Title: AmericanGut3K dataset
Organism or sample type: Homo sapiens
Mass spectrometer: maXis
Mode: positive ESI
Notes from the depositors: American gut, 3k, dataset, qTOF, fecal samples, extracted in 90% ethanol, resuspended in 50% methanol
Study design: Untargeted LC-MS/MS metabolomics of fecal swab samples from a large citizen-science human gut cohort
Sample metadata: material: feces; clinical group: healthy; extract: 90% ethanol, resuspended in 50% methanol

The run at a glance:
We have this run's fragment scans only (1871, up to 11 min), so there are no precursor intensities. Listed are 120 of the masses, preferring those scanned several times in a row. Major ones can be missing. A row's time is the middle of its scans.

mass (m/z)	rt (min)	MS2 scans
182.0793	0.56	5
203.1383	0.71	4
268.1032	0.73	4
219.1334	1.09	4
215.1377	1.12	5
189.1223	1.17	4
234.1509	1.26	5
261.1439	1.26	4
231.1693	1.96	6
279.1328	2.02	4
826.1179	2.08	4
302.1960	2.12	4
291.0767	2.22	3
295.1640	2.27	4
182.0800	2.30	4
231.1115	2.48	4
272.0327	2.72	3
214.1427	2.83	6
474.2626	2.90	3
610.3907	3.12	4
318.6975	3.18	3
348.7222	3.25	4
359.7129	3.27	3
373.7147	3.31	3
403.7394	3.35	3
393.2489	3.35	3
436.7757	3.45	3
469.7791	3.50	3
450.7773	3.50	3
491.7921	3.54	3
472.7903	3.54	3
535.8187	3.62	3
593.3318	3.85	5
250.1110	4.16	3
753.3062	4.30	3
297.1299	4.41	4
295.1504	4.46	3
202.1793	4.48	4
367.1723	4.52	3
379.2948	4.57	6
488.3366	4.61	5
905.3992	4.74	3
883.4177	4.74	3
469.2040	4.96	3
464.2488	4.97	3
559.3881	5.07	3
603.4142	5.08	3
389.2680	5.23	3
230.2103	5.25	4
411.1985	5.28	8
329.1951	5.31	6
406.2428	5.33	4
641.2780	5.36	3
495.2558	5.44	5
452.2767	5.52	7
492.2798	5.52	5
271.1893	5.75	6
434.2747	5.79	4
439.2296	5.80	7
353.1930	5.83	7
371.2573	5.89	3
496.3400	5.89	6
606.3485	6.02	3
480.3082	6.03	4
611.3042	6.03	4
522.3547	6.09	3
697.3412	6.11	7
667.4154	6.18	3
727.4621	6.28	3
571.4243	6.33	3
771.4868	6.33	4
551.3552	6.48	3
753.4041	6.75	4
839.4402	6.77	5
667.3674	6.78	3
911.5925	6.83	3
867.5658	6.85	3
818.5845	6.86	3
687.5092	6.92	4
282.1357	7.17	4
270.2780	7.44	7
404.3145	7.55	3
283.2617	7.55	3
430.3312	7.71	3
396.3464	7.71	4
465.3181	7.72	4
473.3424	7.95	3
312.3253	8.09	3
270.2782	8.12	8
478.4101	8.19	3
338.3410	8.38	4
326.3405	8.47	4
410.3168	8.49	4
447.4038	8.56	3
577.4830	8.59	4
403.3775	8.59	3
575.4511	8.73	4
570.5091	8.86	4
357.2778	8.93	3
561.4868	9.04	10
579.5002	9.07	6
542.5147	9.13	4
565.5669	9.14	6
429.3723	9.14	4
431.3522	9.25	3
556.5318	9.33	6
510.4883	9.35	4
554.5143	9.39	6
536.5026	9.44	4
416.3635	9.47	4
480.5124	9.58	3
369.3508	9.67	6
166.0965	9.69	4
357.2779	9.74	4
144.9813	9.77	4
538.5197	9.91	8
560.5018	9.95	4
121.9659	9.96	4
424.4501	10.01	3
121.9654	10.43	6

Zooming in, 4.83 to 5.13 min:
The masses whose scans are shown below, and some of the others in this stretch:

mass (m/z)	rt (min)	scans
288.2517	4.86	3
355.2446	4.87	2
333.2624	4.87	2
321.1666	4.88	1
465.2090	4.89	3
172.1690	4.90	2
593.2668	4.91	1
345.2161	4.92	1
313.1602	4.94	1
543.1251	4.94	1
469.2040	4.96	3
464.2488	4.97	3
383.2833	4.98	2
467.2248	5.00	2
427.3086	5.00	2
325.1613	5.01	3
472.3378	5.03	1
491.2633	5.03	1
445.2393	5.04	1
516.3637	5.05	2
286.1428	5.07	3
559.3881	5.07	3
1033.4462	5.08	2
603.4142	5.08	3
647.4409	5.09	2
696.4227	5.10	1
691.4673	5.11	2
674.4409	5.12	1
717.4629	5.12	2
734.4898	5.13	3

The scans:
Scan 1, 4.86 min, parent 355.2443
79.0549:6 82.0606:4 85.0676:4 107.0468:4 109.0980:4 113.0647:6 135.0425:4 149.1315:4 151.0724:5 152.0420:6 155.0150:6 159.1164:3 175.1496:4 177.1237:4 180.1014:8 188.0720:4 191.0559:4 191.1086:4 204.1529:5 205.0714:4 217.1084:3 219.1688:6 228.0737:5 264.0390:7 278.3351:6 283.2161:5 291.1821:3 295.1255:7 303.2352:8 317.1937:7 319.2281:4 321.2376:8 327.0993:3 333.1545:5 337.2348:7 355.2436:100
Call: The ion is C18H36NaO5+. Another ion of the same compound would help confirm this.

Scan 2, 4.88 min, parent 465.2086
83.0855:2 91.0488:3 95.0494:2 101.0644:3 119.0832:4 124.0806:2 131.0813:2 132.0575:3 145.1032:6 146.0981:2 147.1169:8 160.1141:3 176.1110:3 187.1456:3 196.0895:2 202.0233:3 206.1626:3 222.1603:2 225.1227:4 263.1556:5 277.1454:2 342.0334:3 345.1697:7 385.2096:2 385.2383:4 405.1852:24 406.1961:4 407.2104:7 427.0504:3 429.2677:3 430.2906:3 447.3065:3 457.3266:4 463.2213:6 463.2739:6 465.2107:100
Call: Ion formula probably C22H34NaO9+.

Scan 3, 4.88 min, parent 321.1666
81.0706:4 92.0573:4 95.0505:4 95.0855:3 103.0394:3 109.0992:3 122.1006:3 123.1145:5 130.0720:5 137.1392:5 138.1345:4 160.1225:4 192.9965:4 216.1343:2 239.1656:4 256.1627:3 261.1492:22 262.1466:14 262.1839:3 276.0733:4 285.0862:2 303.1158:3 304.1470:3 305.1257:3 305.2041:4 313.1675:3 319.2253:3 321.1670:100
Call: Ion formula probably C16H26NaO5+. This scan alone may not settle the call.

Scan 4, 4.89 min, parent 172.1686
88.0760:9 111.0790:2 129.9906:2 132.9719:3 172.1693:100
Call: C10H22NO+; most likely C10H21NO as [M+H]+. No structure assigned.
Peaks:
- m/z 88.0760 C4H10NO+
- m/z 172.1693 precursor
Possible structures for C10H21NO [M+H]+ (probability):
- Decanamide, CCCCCCCCCC(N)=O 0.15
- something else 0.85

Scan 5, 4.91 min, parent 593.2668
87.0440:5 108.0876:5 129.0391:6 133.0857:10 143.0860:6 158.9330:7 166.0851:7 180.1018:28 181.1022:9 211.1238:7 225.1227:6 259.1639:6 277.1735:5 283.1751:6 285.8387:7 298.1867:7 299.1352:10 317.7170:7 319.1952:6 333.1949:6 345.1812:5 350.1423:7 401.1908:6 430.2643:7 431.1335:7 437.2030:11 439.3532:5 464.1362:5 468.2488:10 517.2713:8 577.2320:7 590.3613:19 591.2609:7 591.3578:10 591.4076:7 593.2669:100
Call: Ion formula probably C34H38N2NaO6+. This scan alone may not settle the call.
Peaks:
- m/z 87.0440 C4H7O2+
- m/z 143.0860 C11H11+
- m/z 180.1018 C10H14NO2+
- m/z 211.1238 C14H15N2+
- m/z 277.1735 C12H25N2O5+
- m/z 319.1952 C16H28N2NaO3+
- m/z 431.1335 C26H20N2NaO3+
- m/z 577.2320 C33H34N2NaO6+
- m/z 593.2669 precursor
Possible structures for C17H19NO3 [2M+Na]+ (probability):
- Piperine, O=C(C=CC=Cc1ccc2c(c1)OCO2)N1CCCCC1 0.29
- something else 0.71

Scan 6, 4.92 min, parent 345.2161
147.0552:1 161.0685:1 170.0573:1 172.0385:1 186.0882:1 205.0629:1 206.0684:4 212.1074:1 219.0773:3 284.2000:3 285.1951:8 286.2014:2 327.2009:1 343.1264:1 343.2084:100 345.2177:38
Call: Ion formula probably C20H29N2O3+. This scan alone may not settle the call. Some main peaks are unassigned, so the spectrum may be mixed.

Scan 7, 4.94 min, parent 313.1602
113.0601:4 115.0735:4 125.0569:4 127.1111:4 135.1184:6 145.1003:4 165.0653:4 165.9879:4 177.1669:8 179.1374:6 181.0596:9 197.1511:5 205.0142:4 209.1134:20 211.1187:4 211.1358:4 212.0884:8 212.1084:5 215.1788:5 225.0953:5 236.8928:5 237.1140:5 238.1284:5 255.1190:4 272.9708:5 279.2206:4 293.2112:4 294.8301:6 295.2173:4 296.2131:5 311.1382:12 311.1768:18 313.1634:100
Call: Ion formula probably C14H26NaO6+. This scan alone may not settle the call.

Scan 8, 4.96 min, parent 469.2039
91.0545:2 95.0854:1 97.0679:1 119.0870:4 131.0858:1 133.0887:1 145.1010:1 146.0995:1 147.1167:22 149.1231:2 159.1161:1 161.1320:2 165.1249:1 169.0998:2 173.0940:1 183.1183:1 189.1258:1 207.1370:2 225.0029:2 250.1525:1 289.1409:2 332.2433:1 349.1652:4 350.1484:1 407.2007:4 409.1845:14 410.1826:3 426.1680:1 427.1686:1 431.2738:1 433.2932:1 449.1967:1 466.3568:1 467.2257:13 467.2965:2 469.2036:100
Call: Ion formula probably C21H34NaO10+. This scan alone may not settle the call.
Peaks:
- m/z 91.0545 C7H7+
- m/z 95.0854 C7H11+
- m/z 119.0870 C9H11+
- m/z 131.0858 C10H11+
- m/z 145.1010 C11H13+
- m/z 147.1167 C11H15+
- m/z 159.1161 C12H15+
- m/z 161.1320 C12H17+
- m/z 165.1249 C9H18NaO+
- m/z 183.1183 C14H15+
- m/z 225.0029 C9H5O7+
- m/z 289.1409 C15H22NaO4+
- m/z 407.2007 C20H32NaO7+
- m/z 469.2036 precursor

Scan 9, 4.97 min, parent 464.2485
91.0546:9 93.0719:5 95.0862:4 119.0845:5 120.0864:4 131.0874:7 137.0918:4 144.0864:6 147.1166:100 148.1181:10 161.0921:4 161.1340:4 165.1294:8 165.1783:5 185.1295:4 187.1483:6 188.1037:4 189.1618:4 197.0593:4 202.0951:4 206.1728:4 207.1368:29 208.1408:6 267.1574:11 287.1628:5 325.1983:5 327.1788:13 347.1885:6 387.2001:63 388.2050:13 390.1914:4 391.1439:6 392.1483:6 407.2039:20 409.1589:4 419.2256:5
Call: Ion formula probably C21H38NO10+.
Peaks:
- m/z 91.0546 C7H7+
- m/z 95.0862 C7H11+
- m/z 119.0845 C9H11+
- m/z 147.1166 C11H15+
- m/z 187.1483 C14H19+
- m/z 206.1728 C10H24NO3+
- m/z 207.1368 C13H19O2+
- m/z 267.1574 C15H23O4+
- m/z 287.1628 C18H23O3+
- m/z 325.1983 C18H29O5+
- m/z 327.1788 C17H27O6+
- m/z 387.2001 C19H31O8+
- m/z 419.2256 C20H35O9+

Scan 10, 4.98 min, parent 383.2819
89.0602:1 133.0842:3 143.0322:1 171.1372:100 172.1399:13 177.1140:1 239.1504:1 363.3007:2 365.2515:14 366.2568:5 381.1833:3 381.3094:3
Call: Candidate ion formulas, none certain: C20H39N4OS+ 0.29. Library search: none.

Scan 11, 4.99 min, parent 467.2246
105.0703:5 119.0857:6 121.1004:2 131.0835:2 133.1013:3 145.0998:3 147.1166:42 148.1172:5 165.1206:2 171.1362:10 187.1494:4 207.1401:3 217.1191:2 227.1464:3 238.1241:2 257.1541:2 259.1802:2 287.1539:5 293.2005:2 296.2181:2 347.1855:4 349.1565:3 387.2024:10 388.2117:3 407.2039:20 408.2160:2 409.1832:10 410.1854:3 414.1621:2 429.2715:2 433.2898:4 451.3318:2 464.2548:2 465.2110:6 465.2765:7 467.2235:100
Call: Ion formula probably C22H36NaO9+. This scan alone may not settle the call.
Peaks:
- m/z 105.0703 C8H9+
- m/z 119.0857 C9H11+
- m/z 121.1004 C9H13+
- m/z 133.1013 C10H13+
- m/z 147.1166 C11H15+
- m/z 171.1362 C10H19O2+
- m/z 187.1494 C14H19+
- m/z 387.2024 C19H31O8+
- m/z 407.2039 C20H32NaO7+
- m/z 467.2235 precursor

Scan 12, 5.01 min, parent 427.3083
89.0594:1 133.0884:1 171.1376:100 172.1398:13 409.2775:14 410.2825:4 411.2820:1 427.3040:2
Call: Candidate ion formulas, none certain: C22H43N4O2S+ 0.12. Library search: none.

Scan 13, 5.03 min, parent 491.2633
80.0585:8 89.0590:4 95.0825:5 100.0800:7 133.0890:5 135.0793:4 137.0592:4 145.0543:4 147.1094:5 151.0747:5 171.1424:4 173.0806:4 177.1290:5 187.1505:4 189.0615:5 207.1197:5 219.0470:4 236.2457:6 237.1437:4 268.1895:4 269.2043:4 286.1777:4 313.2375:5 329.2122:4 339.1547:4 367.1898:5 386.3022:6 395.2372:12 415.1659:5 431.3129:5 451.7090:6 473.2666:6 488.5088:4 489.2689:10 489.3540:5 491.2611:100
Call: Ion formula probably C27H39O8+. The call may need more than this one scan.

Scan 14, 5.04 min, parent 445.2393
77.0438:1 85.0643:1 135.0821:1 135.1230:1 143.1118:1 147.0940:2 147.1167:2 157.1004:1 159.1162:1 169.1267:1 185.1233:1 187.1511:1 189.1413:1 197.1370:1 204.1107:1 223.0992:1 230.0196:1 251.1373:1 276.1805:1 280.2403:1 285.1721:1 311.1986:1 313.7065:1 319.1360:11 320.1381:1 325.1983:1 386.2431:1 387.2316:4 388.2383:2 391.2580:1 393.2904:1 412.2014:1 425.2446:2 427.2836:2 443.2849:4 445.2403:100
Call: The ion is C20H38NaO9+. This scan alone may not settle the call.

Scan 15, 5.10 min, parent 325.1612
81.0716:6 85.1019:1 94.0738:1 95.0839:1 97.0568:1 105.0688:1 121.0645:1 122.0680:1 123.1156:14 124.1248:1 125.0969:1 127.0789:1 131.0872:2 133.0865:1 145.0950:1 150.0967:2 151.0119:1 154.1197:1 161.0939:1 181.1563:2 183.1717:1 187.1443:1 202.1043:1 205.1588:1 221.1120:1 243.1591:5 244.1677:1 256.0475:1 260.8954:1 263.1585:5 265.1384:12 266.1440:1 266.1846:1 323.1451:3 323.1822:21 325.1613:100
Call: C15H26NaO6+; most likely C15H26O6 as [M+Na]+. No structure assigned.
Peaks:
- m/z 85.1019 C6H13+
- m/z 121.0645 C8H9O+
- m/z 125.0969 C8H13O+
- m/z 133.0865 C6H13O3+
- m/z 161.0939 C9H14NaO+
- m/z 181.1563 C10H22NaO+
- m/z 205.1588 C14H21O+
- m/z 243.1591 C13H23O4+
- m/z 263.1585 C14H24NaO3+
- m/z 265.1384 C13H22NaO4+
- m/z 325.1613 precursor
Possible structures for C15H26O6 [M+Na]+ (probability):
- 2,2-bis(acetyloxymethyl)heptyl acetate, CCCCCC(COC(C)=O)(COC(C)=O)COC(C)=O 0.08
- (3,6-diacetyloxy-2,4-dimethylheptyl) acetate, CC(=O)OCC(C)C(OC(C)=O)C(C)CC(C)OC(C)=O 0.08
- something else 0.84

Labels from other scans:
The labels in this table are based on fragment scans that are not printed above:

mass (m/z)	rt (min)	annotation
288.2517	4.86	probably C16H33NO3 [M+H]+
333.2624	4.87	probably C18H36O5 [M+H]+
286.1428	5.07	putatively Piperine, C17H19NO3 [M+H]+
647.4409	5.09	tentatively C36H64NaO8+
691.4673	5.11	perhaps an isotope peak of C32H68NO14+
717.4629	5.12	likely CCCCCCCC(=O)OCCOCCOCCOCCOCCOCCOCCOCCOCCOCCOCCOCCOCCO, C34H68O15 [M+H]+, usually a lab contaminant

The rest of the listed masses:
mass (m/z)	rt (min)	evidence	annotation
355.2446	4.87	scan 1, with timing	probably [M+Na]+ of the molecule that gives 333.2624 (C18H36O5)
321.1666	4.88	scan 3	tentatively C16H26NaO5+
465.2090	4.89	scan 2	tentatively C22H34NaO9+
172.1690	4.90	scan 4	probably C10H21NO [M+H]+
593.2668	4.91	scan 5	tentatively C34H38N2NaO6+
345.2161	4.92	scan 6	tentatively C20H29N2O3+ (the spectrum may be mixed)
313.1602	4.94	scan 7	tentatively C14H26NaO6+
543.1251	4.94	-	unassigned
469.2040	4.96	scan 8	tentatively C21H34NaO10+
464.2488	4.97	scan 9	tentatively C21H38NO10+
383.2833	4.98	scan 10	unassigned
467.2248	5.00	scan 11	tentatively C22H36NaO9+
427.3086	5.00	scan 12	unassigned
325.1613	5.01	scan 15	probably C15H26O6 [M+Na]+
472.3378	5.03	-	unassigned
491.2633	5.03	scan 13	tentatively C27H39O8+
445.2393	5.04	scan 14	probably C20H38NaO9+
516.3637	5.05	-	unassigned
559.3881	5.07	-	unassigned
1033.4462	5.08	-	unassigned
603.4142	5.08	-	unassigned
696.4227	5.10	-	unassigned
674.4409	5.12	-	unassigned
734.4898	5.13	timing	probably [M+NH4]+ of the molecule that gives 717.4629 (C34H68O15), usually a lab contaminant

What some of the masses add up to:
- At 4.87 min, 2 masses probably come from one molecule, C18H36O5: 333.2624 [M+H]+ and 355.2446 [M+Na]+.
- At 5.12 min, 2 masses probably come from one molecule, likely CCCCCCCC(=O)OCCOCCOCCOCCOCCOCCOCCOCCOCCOCCOCCOCCOCCO (C34H68O15), usually a lab contaminant: 717.4629 [M+H]+ and 734.4898 [M+NH4]+.